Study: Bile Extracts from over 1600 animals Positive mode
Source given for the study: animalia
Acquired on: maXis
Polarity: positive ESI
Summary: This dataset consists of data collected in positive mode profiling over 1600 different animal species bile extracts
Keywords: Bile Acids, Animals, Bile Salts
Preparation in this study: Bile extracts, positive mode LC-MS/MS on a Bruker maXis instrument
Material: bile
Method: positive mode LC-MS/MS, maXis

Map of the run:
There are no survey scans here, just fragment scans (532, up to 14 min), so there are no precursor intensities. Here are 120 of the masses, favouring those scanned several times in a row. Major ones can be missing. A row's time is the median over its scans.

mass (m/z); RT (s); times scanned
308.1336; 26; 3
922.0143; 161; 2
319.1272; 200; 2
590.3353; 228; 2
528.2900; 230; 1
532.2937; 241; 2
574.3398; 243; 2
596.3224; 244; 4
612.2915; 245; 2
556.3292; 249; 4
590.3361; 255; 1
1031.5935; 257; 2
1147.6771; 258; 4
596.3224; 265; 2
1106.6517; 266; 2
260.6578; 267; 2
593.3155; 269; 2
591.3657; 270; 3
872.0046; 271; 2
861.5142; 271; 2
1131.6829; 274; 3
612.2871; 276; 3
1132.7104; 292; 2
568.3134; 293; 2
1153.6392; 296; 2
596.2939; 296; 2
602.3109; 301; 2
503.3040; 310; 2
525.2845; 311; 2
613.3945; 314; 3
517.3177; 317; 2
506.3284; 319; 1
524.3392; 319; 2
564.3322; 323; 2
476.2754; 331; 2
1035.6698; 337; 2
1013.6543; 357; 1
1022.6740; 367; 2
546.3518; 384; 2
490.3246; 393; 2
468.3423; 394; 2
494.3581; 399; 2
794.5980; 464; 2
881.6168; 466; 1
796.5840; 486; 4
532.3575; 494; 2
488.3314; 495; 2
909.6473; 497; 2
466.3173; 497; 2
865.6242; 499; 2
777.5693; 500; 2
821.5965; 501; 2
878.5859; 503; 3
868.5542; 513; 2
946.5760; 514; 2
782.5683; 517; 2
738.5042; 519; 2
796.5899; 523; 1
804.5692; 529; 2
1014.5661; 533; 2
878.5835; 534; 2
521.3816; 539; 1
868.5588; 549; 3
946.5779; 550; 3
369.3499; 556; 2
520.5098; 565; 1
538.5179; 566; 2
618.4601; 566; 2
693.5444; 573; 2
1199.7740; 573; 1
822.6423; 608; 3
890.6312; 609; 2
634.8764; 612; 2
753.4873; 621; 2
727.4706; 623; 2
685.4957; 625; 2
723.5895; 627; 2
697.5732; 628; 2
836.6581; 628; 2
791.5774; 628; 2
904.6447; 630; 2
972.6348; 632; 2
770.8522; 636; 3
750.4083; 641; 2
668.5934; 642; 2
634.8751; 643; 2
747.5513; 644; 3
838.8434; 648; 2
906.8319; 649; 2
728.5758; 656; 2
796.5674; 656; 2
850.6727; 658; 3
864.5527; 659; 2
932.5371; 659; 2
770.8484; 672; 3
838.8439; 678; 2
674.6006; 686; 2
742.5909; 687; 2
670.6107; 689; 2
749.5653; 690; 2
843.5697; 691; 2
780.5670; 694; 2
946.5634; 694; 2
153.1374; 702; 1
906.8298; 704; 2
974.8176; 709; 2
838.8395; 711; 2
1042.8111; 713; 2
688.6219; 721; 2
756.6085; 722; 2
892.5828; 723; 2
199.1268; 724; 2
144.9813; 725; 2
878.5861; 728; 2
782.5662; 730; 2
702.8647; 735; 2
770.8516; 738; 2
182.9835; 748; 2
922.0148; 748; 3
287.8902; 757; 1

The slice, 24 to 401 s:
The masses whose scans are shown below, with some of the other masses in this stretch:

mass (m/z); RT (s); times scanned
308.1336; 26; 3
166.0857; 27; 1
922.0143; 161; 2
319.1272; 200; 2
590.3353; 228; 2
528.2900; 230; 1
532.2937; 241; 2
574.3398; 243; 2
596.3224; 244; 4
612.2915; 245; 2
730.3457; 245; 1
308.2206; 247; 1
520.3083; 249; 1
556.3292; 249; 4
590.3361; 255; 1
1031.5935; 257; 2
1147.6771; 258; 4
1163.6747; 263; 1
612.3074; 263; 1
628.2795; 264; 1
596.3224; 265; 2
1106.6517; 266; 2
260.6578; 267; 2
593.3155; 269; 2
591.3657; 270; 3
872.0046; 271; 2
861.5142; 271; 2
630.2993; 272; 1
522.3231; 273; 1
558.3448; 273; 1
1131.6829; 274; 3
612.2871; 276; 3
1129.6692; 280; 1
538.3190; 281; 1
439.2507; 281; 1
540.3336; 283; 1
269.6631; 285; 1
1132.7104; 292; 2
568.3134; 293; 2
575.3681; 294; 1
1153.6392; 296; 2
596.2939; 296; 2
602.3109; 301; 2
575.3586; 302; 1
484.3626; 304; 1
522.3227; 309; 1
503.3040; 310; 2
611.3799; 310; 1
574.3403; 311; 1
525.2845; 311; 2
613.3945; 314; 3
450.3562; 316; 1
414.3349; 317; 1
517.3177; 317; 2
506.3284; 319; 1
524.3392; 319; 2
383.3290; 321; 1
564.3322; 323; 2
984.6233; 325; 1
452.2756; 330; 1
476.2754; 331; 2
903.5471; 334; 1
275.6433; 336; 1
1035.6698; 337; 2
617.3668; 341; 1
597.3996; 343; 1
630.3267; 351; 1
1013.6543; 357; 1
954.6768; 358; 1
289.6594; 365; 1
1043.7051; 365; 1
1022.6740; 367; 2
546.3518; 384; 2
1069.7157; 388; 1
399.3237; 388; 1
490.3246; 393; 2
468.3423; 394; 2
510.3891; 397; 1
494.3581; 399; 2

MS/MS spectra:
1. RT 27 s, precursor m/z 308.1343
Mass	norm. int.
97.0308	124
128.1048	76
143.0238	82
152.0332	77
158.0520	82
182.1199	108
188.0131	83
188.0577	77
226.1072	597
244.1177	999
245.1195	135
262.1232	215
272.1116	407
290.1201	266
Best ion formula, uncertain: C12H22NO8+. A better scan would help confirm this. (p = 0.74).
Assigned peaks:
- 290.1201 C12H20NO7+ (H2O lost)
- 272.1116 C12H18NO6+ (2 H2O lost)
- 244.1177 C11H18NO5+ (CH2O2 + H2O lost)
- 226.1072 C11H16NO4+
- 152.0332 C7H6NO3+

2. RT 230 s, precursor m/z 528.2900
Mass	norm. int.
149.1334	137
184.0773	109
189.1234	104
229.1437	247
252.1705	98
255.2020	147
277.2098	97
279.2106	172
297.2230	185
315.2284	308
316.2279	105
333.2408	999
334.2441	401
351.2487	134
Small ions: 149.1334 C11H17+.

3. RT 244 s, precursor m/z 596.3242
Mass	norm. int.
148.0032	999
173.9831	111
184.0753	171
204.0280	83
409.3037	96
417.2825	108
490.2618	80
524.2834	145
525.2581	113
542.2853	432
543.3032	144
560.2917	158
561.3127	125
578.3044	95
[M+Na]+ of C29H51NO8S; a weak lead is CC(CCC(O)C(C)C(=O)NCCS(=O)(=O)O)C1CCC2C3C(O)CC4CC(O)CCC4(C)C3CC(O)C12C or something close to it. A better scan would help confirm this. (p = 0.55).
Structure candidates for C29H51NO8S [M+Na]+, most likely first:
- CC(CCC(O)C(C)C(=O)NCCS(=O)(=O)O)C1CCC2C3C(O)CC4CC(O)CCC4(C)C3CC(O)C12C (0.14)
- something else (0.86)
Assigned peaks:
- 578.3044 C29H49NNaO7S+ (H2O lost)
- 409.3037 C26H42NaO2+

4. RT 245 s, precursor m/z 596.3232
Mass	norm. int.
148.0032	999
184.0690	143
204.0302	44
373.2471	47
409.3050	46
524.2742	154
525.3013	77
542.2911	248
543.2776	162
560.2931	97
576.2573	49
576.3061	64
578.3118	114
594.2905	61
Ion C29H51NNaO8S+, likely [M+Na]+ of C29H51NO8S; structure open. (p = 0.73). Likely class: Steroids and steroid derivatives.
Structure candidates for C29H51NO8S [M+Na]+, most likely first:
- CC(CCC(O)C(C)C(=O)NCCS(=O)(=O)O)C1CCC2C3C(O)CC4CC(O)CCC4(C)C3CC(O)C12C (0.10)
- something else (0.90)
Assigned peaks:
- 578.3118 C29H49NNaO7S+ (H2O lost)

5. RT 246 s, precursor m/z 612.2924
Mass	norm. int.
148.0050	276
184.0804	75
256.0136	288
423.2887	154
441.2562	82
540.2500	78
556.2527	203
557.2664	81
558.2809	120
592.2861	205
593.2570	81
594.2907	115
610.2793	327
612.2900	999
Elutes with scan 3, and together they fit one molecule, C29H51NO8S, as [M+Na]+ there and [M+K]+ here. That would make the ion C29H51KNO8S+.
Assigned peaks:
- 612.2900 C29H51KNO8S+ (precursor)
- 540.2500 C29H43KNO4S+
- 184.0804 C5H14NO6+
- 148.0050 C4H6NO3S+

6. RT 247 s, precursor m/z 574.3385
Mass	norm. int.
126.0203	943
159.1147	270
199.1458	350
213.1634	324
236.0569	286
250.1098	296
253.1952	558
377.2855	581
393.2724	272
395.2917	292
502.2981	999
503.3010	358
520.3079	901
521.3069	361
Comes out with scan 3, and together they fit one molecule, C29H51NO8S, as [M+Na]+ there and [M+H]+ here. C29H51NO8S, [M+H]+: CC(CCC(O)C(C)C(=O)NCCS(=O)(=O)O)C1CCC2C3C(O)CC4CC(O)CCC4(C)C3CC(O)C12C or an isomer (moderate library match).
Assigned peaks:
- 521.3069 C26H49O8S+ (C3H3N lost)
- 520.3079 C29H46NO5S+ (3 H2O lost)
- 502.2981 C29H44NO4S+
- 395.2917 C27H39O2+
- 250.1098 C10H20NO4S+
- 236.0569 C8H14NO5S+
- 213.1634 C16H21+
- 199.1458 C15H19+
- 159.1147 C12H15+
- 126.0203 C2H8NO3S+

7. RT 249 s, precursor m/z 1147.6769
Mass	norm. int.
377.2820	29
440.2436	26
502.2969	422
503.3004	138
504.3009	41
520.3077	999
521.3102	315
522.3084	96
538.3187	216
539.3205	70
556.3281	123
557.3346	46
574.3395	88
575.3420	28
Best ion formula, uncertain: C58H103N2O16S2+. A better scan would help confirm this. Some main peaks are unassigned, so the spectrum may be mixed.

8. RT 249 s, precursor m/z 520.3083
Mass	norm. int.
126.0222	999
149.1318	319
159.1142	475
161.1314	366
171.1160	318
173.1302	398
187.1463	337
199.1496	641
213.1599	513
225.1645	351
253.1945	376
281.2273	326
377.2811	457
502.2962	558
Mass differences fit H2O to 502.2962. Small ions: 149.1318 C11H17+. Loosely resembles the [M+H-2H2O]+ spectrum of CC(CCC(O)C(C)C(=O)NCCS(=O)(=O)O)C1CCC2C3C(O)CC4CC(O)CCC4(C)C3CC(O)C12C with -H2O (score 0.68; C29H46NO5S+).

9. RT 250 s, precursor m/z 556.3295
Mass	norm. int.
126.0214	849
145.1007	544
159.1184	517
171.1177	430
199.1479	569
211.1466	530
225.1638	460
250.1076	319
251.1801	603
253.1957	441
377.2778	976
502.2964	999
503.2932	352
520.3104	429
Best ion formula, uncertain: C29H50NO7S+. A better scan would help confirm this. (p = 0.70).
Assigned peaks:
- 520.3104 C29H46NO5S+ (2 H2O lost)
- 502.2964 C29H44NO4S+ (3 H2O lost)
- 225.1638 C17H21+
- 211.1466 C16H19+
- 199.1479 C15H19+
- 171.1177 C13H15+
- 159.1184 C9H19S+
- 145.1007 C11H13+
- 126.0214 C2H8NO3S+

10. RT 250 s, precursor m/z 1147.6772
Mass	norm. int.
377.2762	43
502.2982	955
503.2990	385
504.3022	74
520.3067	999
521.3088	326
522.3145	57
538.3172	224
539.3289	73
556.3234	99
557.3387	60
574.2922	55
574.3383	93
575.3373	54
Best ion formula, uncertain: C58H103N2O16S2+. A better scan would help confirm this. Some main peaks are unassigned, so the spectrum may be mixed.

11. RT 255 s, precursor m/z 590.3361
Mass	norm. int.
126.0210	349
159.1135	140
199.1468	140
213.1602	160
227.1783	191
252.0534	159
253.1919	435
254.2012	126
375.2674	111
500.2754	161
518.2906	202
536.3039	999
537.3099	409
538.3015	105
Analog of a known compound (CC(CCC(O)C(C)C(=O)NCCS(=O)(=O)O)C1CCC2C3C(O)CC4CC(O)CCC4(C)C3CC(O)C12C); mass difference +15.9949, +O. Likely C29H51NO9S, observed as [M+H]+. The formula is firmer than the structure.
Assigned peaks:
- 538.3015 C25H48NO9S+ (C4H4 lost)
- 536.3039 C29H46NO6S+ (3 H2O lost)
- 518.2906 C29H44NO5S+
- 253.1919 C19H25+
- 252.0534 C8H14NO6S+
- 227.1783 C17H23+
- 199.1468 C15H19+
- 126.0210 C2H8NO3S+

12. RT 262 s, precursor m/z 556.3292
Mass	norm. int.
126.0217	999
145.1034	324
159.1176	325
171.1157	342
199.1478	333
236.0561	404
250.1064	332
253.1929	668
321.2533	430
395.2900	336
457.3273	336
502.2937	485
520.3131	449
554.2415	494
[M+H-H2O]+ of C29H51NO8S; probably CC(CCC(O)C(C)C(=O)NCCS(=O)(=O)O)C1CCC2C3C(O)CC4CC(O)CCC4(C)C3CC(O)C12C or a near isomer. (p = 0.90).
Structure candidates for C29H51NO8S [M+H-H2O]+, most likely first:
- CC(CCC(O)C(C)C(=O)NCCS(=O)(=O)O)C1CCC2C3C(O)CC4CC(O)CCC4(C)C3CC(O)C12C (0.21)
- something else (0.79)
Assigned peaks:
- 457.3273 C29H45O4+
- 395.2900 C27H39O2+
- 253.1929 C19H25+
- 250.1064 C13H16NO4+
- 199.1478 C15H19+
- 171.1157 C13H15+
- 159.1176 C12H15+
- 145.1034 C8H17S+
- 126.0217 C2H8NO3S+

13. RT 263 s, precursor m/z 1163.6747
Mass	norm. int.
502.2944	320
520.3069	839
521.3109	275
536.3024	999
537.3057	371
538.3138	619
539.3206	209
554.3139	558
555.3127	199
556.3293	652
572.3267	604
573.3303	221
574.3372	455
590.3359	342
Best ion formula, uncertain: C60H100NaO20+. Another ion of the same compound would help confirm this. Some main peaks are unassigned, so the spectrum may be mixed.

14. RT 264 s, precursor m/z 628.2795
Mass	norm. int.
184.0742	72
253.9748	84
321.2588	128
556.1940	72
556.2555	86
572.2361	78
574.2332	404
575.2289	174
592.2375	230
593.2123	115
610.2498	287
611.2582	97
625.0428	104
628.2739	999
Candidate ion formulas, none certain: C26H46NO16+, score 0.13.

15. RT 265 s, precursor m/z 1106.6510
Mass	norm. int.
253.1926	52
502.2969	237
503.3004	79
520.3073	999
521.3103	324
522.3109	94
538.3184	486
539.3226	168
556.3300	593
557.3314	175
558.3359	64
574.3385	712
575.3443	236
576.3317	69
Best ion formula, uncertain: C56H100NO16S2+. Another ion of the same compound would help confirm this. Some main peaks are unassigned, so the spectrum may be mixed.

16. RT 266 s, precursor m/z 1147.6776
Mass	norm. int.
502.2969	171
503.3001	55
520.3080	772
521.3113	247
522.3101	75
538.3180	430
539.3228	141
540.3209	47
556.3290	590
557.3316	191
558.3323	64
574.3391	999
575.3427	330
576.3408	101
Ion formula C58H103N2O16S2+; adduct and structure open. Some main peaks are unassigned, so the spectrum may be mixed.

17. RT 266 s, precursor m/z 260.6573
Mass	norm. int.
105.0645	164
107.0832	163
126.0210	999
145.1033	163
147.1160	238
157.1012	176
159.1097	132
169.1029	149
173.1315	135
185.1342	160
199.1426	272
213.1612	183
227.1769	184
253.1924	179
No annotation.

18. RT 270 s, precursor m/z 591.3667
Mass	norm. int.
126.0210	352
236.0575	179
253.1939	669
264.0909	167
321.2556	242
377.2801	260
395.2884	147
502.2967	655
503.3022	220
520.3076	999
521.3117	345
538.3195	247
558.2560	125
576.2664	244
Tentatively CC(CCC(O)C(C)C(=O)NCCS(=O)(=O)O)C1CCC2C3C(O)CC4CC(O)CCC4(C)C3CC(O)C12C (C29H51NO8S, [M+NH4]+). (p = 0.58). Likely class: Steroids and steroid derivatives.
Structure candidates for C29H51NO8S [M+NH4]+, most likely first:
- CC(CCC(O)C(C)C(=O)NCCS(=O)(=O)O)C1CCC2C3C(O)CC4CC(O)CCC4(C)C3CC(O)C12C (0.58)
- something else (0.42)
Assigned peaks:
- 538.3195 C29H48NO6S+ (2 H2O + NH3 lost)
- 520.3076 C29H46NO5S+
- 502.2967 C29H44NO4S+
- 264.0909 C10H18NO5S+
- 253.1939 C19H25+
- 236.0575 C8H14NO5S+
- 126.0210 C2H8NO3S+

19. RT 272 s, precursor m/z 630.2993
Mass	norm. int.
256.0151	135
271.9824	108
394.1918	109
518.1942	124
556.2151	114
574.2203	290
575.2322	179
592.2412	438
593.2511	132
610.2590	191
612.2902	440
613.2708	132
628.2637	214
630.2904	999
Mass differences fit NH3 to 613.2708, H2O to 612.2902.

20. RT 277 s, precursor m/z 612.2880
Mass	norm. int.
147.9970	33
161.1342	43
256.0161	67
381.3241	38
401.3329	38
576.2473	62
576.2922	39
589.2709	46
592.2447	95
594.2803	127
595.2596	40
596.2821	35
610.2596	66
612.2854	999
Mass differences fit NH3 to 595.2596, H2O to 594.2803.

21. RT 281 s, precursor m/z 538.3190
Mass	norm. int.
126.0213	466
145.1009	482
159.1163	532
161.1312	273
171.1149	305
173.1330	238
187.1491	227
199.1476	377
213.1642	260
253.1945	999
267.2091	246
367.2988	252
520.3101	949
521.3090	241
Ion formula C29H48NO6S+; adduct and structure open. (p = 0.99).
Assigned peaks:
- 520.3101 C29H46NO5S+ (H2O lost)
- 267.2091 C20H27+
- 253.1945 C19H25+
- 199.1476 C15H19+
- 173.1330 C13H17+
- 171.1149 C13H15+
- 161.1312 C12H17+
- 159.1163 C12H15+
- 145.1009 C11H13+
- 126.0213 C2H8NO3S+

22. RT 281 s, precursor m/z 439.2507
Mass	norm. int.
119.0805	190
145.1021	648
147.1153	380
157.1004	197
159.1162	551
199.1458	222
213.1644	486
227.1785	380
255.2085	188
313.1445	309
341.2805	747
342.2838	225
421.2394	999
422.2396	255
Ion C24H39O5S+, likely [M+H-2H2O]+ of C24H42O7S; structure open. (p = 0.88). Likely class: Steroids and steroid derivatives.
Structure candidates for C24H42O7S [M+H-2H2O]+, most likely first:
- Petromyzonol sulfate, CC(CCCOS(=O)(=O)O)C1CCC2C3C(O)CC4CC(O)CCC4(C)C3CC(O)C12C (0.47)
- CC(CCCO)C1CCC2C3C(O)CC4CC(OS(=O)(=O)O)CCC4(C)C3CC(O)C12C (in silico) (0.03)
- something else (0.50)
Assigned peaks:
- 421.2394 C24H37O4S+ (H2O lost)
- 341.2805 C24H37O+ (H2O4S lost)
- 313.1445 C16H25O4S+
- 255.2085 C19H27+
- 227.1785 C17H23+
- 199.1458 C15H19+
- 159.1162 C12H15+
- 157.1004 C12H13+
- 147.1153 C11H15+
- 145.1021 C11H13+

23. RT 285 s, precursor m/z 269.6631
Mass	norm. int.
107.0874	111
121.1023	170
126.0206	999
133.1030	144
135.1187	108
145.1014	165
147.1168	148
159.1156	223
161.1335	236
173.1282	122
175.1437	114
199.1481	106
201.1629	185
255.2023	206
Unknown.

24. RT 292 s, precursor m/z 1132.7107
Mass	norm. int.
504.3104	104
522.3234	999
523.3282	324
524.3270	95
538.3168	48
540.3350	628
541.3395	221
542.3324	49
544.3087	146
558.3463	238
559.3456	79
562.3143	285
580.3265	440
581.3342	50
Ion formula C58H106N3O14S2+; adduct and structure open. Another ion of the same compound would help confirm this. Some main peaks are unassigned, so the spectrum may be mixed.

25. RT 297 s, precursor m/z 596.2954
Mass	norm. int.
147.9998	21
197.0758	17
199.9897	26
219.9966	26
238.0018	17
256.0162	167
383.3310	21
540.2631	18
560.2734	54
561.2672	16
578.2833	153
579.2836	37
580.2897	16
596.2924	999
Mass differences fit H2O to 578.2833, 2 H2O to 560.2734.

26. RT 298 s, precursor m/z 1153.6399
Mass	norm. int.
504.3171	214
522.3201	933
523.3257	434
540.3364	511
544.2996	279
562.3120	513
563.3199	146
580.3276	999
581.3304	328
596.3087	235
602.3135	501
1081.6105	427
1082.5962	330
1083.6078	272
Best ion formula, uncertain: C58H102KN2O14S2+. Another ion of the same compound would help confirm this. Some main peaks are unassigned, so the spectrum may be mixed.

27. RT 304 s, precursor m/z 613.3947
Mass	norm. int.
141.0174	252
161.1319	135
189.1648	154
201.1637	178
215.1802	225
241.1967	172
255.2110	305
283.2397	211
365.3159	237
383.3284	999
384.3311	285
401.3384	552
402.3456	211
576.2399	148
Ion C33H57O10+, likely [M+H]+ of C33H56O10; structure open. (p = 0.87). Likely class: Steroids and steroid derivatives.
Assigned peaks:
- 401.3384 C27H45O2+
- 383.3284 C27H43O+
- 283.2397 C21H31+
- 255.2110 C19H27+
- 215.1802 C16H23+
- 201.1637 C15H21+
- 189.1648 C14H21+
- 161.1319 C12H17+
- 141.0174 C6H5O4+

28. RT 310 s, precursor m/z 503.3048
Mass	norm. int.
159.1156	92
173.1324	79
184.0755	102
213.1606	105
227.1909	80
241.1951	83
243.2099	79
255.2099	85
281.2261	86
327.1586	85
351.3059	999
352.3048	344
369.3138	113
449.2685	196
Ion C26H47O7S+, likely [M+H]+ of C26H46O7S; structure open. (p = 0.89). Likely class: Steroids and steroid derivatives.
Structure candidates for C26H46O7S [M+H]+, most likely first:
- CCC1C(O)C2C3CCC(C(C)CCCOS(=O)(=O)O)C3(C)CC(O)C2C2(C)CCC(O)CC12 (0.10)
- CCC(CCC(C)C1CCC2C3C(O)CC4CC(O)CCC4(C)C3CC(O)C12C)OS(=O)(=O)O (in silico) (0.07)
- CC(CCCCCOS(=O)(=O)O)C1CCC2C3C(O)CC4CC(O)CCC4(C)C3CC(O)C12C (in silico) (0.03)
- something else (0.80)
Assigned peaks:
- 449.2685 C26H41O4S+ (3 H2O lost)
- 369.3138 C23H45OS+
- 351.3059 C23H43S+
- 327.1586 C17H27O4S+
- 281.2261 C18H33S+
- 255.2099 C19H27+
- 243.2099 C18H27+
- 173.1324 C13H17+
- 159.1156 C12H15+

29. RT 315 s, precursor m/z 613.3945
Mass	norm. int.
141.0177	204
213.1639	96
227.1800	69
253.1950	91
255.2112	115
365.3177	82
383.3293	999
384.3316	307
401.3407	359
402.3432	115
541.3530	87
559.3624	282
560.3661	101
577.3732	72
[M+H]+ of C33H56O10; a weak lead is cholestane-3,7,12,25-tetrol-3-glucuronide, CC(CCCC(C)(C)O)C1CCC2C3C(O)CC4CC(OC5OC(C(=O)O)C(O)C(O)C5O)CCC4(C)C3CC(O)C12C or something close to it. (p = 0.51). Likely class: Steroids and steroid derivatives.
Structure candidates for C33H56O10 [M+H]+, most likely first:
- cholestane-3,7,12,25-tetrol-3-glucuronide, CC(CCCC(C)(C)O)C1CCC2C3C(O)CC4CC(OC5OC(C(=O)O)C(O)C(O)C5O)CCC4(C)C3CC(O)C12C (0.19)
- something else (0.81)
Assigned peaks:
- 577.3732 C33H53O8+ (2 H2O lost)
- 559.3624 C33H51O7+ (3 H2O lost)
- 541.3530 C33H49O6+
- 401.3407 C27H45O2+
- 383.3293 C27H43O+
- 255.2112 C19H27+
- 253.1950 C19H25+
- 227.1800 C17H23+
- 213.1639 C16H21+
- 141.0177 C6H5O4+

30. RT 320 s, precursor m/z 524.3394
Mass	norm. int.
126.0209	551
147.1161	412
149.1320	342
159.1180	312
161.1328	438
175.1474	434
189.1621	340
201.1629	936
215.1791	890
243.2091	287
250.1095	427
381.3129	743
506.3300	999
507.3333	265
[M+H-H2O]+ of C29H51NO6S; a weak lead is 3alpha,7alpha-dihydroxy-5beta-cholestan-26-oyl taurine, CC(CCCC(C)C1CCC2C3C(O)CC4CC(O)CCC4(C)C3CCC12C)C(=O)NCCS(=O)(=O)O or something close to it. (p = 0.51).
Structure candidates for C29H51NO6S [M+H-H2O]+, most likely first:
- 3alpha,7alpha-dihydroxy-5beta-cholestan-26-oyl taurine, CC(CCCC(C)C1CCC2C3C(O)CC4CC(O)CCC4(C)C3CCC12C)C(=O)NCCS(=O)(=O)O (0.41)
- something else (0.59)
Assigned peaks:
- 506.3300 C29H48NO4S+ (H2O lost)
- 381.3129 C27H41O+
- 250.1095 C10H20NO4S+
- 243.2091 C18H27+
- 215.1791 C16H23+
- 201.1629 C15H21+
- 189.1621 C14H21+
- 175.1474 C13H19+
- 161.1328 C12H17+
- 159.1180 C9H19S+
- 149.1320 C11H17+
- 147.1161 C11H15+
- 126.0209 C2H8NO3S+

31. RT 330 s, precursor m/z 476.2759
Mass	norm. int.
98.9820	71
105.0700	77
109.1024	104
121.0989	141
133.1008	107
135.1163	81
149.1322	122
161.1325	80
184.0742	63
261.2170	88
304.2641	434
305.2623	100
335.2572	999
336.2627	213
Ion formula C23H43NO7P+; adduct and structure open. A better scan would help confirm this. (p = 0.94).
Assigned peaks:
- 335.2572 C21H35O3+
- 304.2641 C20H34NO+
- 161.1325 C12H17+
- 149.1322 C11H17+
- 135.1163 C10H15+
- 133.1008 C10H13+
- 105.0700 C8H9+

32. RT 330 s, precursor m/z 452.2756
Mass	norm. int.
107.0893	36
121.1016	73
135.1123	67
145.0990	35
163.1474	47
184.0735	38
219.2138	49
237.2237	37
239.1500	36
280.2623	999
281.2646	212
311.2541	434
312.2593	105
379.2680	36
[M+H]+ of LPE 16:1, C21H42NO7P (rule-based lipid annotation).
Assigned peaks:
- 311.2541 C19H35O3+
- 280.2623 C18H34NO+
- 163.1474 C12H19+
- 121.1016 C9H13+

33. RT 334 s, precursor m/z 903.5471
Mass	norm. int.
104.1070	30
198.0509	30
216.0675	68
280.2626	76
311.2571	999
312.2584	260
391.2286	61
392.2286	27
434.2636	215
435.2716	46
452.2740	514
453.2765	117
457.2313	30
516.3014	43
Comes out with scan 32, and together they fit one molecule, C21H42NO7P, as [M+H]+ there and [2M+H]+ here. The ion is then C42H85N2O14P2+.
Assigned peaks:
- 280.2626 C18H34NO+

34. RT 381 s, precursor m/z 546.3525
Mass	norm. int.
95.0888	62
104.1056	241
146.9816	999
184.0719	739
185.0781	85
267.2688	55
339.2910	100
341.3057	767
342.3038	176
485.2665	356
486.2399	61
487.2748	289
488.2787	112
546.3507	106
Probably LPC 18:0, C26H54NO7P, as [M+Na]+. (p = 0.75).
Assigned peaks:
- 546.3507 C26H54NNaO7P+ (precursor)
- 487.2748 C23H45NaO7P+ (C3H9N lost)
- 341.3057 C21H41O3+
- 267.2688 C18H35O+
- 146.9816 C2H5NaO4P+
- 104.1056 C5H14NO+

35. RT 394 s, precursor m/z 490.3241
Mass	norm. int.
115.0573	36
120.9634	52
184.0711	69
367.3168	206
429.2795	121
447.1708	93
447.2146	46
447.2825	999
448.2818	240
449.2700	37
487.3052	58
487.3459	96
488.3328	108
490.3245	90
A weak lead: LPE O-18:0, C23H50NO6P, [M+Na]+. (p = 0.51).
Assigned peaks:
- 490.3245 C23H50NNaO6P+ (precursor)
- 448.2818 C20H44NNaO6P+ (C3H6 lost)
- 447.2825 C21H45NaO6P+ (C2H5N lost)
- 367.3168 C21H44NaO3+

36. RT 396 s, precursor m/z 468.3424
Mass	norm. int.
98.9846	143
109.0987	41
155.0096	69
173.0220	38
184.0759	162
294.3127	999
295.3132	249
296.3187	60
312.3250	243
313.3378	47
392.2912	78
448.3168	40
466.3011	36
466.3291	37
Appears at about the same time as scan 35, and together they fit one molecule, C23H50NO6P, as [M+Na]+ there and [M+H]+ here. Probably LPE O-18:0, C23H50NO6P, as [M+H]+. (p = 0.85).
Assigned peaks:
- 392.2912 C20H43NO4P+ (C3H8O2 lost)
- 312.3250 C20H42NO+
- 294.3127 C20H40N+
- 155.0096 C3H8O5P+
- 98.9846 H4O4P+

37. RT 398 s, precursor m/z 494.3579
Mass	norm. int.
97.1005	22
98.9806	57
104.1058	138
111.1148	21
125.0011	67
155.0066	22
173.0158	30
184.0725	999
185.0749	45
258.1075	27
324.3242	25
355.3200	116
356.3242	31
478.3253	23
Ion C25H53NO6P+, likely [M+H]+ of C25H52NO6P; structure open. (p = 0.95). Likely class: Glycerophospholipids.
Assigned peaks:
- 355.3200 C22H43O3+
- 184.0725 C5H15NO4P+
- 104.1058 C5H14NO+

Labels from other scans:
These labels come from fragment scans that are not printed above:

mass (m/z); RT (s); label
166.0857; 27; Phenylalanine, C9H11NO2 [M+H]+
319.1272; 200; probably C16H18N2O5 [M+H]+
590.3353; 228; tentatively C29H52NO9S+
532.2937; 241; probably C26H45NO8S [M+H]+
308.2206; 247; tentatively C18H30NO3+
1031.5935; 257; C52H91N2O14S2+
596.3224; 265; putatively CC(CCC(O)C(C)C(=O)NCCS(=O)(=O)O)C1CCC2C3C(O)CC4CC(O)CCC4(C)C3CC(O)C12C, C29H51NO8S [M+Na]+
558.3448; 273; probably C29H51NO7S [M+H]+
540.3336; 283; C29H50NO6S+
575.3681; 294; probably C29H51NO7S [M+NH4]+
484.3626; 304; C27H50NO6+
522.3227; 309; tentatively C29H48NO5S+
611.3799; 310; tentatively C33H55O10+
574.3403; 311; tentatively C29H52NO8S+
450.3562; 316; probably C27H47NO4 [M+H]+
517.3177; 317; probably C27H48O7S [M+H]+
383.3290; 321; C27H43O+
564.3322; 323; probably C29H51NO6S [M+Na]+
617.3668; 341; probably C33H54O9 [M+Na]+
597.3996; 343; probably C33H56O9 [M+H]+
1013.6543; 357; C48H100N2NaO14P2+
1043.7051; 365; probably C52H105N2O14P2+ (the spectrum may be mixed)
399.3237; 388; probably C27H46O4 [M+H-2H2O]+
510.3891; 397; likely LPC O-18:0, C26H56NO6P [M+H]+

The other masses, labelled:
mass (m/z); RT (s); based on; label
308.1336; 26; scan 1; tentatively C12H22NO8+
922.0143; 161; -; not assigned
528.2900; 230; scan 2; not assigned
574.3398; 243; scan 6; tentatively CC(CCC(O)C(C)C(=O)NCCS(=O)(=O)O)C1CCC2C3C(O)CC4CC(O)CCC4(C)C3CC(O)C12C or an isomer, C29H51NO8S [M+H]+
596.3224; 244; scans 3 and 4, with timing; probably [M+Na]+ of the molecule that gives 574.3398 (C29H51NO8S)
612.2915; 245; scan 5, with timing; probably [M+K]+ of the molecule that gives 574.3398 (C29H51NO8S)
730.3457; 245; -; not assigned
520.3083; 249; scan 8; not assigned
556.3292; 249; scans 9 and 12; likely CC(CCC(O)C(C)C(=O)NCCS(=O)(=O)O)C1CCC2C3C(O)CC4CC(O)CCC4(C)C3CC(O)C12C or an isomer, C29H51NO8S [M+H-H2O]+
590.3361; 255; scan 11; probably C29H51NO9S [M+H]+
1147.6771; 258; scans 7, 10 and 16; tentatively C58H103N2O16S2+ (the spectrum may be mixed)
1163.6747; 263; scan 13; tentatively C60H100NaO20+ (the spectrum may be mixed)
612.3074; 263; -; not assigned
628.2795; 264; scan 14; not assigned
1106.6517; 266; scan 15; tentatively C56H100NO16S2+ (the spectrum may be mixed)
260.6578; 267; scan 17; not assigned
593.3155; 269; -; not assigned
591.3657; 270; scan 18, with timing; probably [M+NH4]+ of the molecule that gives 596.3224 (C29H51NO8S)
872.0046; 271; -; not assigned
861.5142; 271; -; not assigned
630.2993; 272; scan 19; not assigned
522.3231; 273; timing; probably [M+H-2H2O]+ of the molecule that gives 558.3448 (C29H51NO7S)
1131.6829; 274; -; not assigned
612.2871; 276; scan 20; not assigned
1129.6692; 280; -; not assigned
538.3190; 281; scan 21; C29H48NO6S+
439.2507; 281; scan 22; probably C24H42O7S [M+H-2H2O]+
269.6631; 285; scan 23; not assigned
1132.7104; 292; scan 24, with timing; probably [2M+NH4]+ of the molecule that gives 575.3681 (C29H51NO7S)
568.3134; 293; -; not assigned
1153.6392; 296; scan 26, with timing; probably [2M+K]+ of the molecule that gives 575.3681 (C29H51NO7S)
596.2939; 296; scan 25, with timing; probably [M+K]+ of the molecule that gives 575.3681 (C29H51NO7S)
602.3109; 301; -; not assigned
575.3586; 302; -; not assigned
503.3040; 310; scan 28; probably C26H46O7S [M+H]+
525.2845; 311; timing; probably [M+Na]+ of the molecule that gives 503.3040 (C26H46O7S)
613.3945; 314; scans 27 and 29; tentatively cholestane-3,7,12,25-tetrol-3-glucuronide or an isomer, C33H56O10 [M+H]+
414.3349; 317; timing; probably [M+H-2H2O]+ of the molecule that gives 450.3562 (C27H47NO4)
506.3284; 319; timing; probably [M+H-2H2O]+ of the molecule that gives 524.3392 (C29H51NO6S)
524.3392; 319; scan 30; tentatively 3alpha,7alpha-dihydroxy-5beta-cholestan-26-oyl taurine or an isomer, C29H51NO6S [M+H-H2O]+
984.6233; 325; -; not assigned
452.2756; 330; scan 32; LPE 16:1, C21H42NO7P [M+H]+
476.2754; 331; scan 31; probably C23H43NO7P+
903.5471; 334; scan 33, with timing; probably [2M+H]+ of the molecule that gives 452.2756 (LPE 16:1)
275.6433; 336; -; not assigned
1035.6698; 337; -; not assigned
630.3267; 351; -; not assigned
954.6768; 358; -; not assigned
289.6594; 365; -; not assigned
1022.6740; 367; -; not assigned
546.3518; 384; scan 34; likely LPC 18:0, C26H54NO7P [M+Na]+
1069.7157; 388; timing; probably [2M+Na]+ of the molecule that gives 546.3518 (likely LPC 18:0)
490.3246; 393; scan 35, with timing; probably [M+Na]+ of the molecule that gives 468.3423 (likely LPE O-18:0)
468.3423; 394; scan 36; likely LPE O-18:0, C23H50NO6P [M+H]+
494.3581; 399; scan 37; probably C25H52NO6P [M+H]+

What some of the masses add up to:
- At 243 s, 3 masses probably come from one molecule, tentatively CC(CCC(O)C(C)C(=O)NCCS(=O)(=O)O)C1CCC2C3C(O)CC4CC(O)CCC4(C)C3CC(O)C12C or an isomer (C29H51NO8S): 574.3398 [M+H]+, 596.3224 [M+Na]+ and 612.2915 [M+K]+.
- At 265 s, 2 masses probably come from one molecule, putatively CC(CCC(O)C(C)C(=O)NCCS(=O)(=O)O)C1CCC2C3C(O)CC4CC(O)CCC4(C)C3CC(O)C12C (C29H51NO8S): 596.3224 [M+Na]+ and 591.3657 [M+NH4]+.
- At 273 s, 2 masses probably come from one molecule, C29H51NO7S: 558.3448 [M+H]+ and 522.3231 [M+H-2H2O]+.
- At 294 s, 4 masses probably come from one molecule, C29H51NO7S: 575.3681 [M+NH4]+, 596.2939 [M+K]+, 1132.7104 [2M+NH4]+ and 1153.6392 [2M+K]+.
- At 310 s, 2 masses probably come from one molecule, C26H46O7S: 503.3040 [M+H]+ and 525.2845 [M+Na]+.
- At 316 s, 2 masses probably come from one molecule, C27H47NO4: 450.3562 [M+H]+ and 414.3349 [M+H-2H2O]+.
- At 319 s, 2 masses probably come from one molecule, tentatively 3alpha,7alpha-dihydroxy-5beta-cholestan-26-oyl taurine or an isomer (C29H51NO6S): 524.3392 [M+H-H2O]+ and 506.3284 [M+H-2H2O]+.
- At 330 s, 2 masses probably come from one molecule, LPE 16:1 (C21H42NO7P): 452.2756 [M+H]+ and 903.5471 [2M+H]+.
- At 384 s, 2 masses probably come from one molecule, likely LPC 18:0 (C26H54NO7P): 546.3518 [M+Na]+ and 1069.7157 [2M+Na]+.
- At 394 s, 2 masses probably come from one molecule, likely LPE O-18:0 (C23H50NO6P): 468.3423 [M+H]+ and 490.3246 [M+Na]+.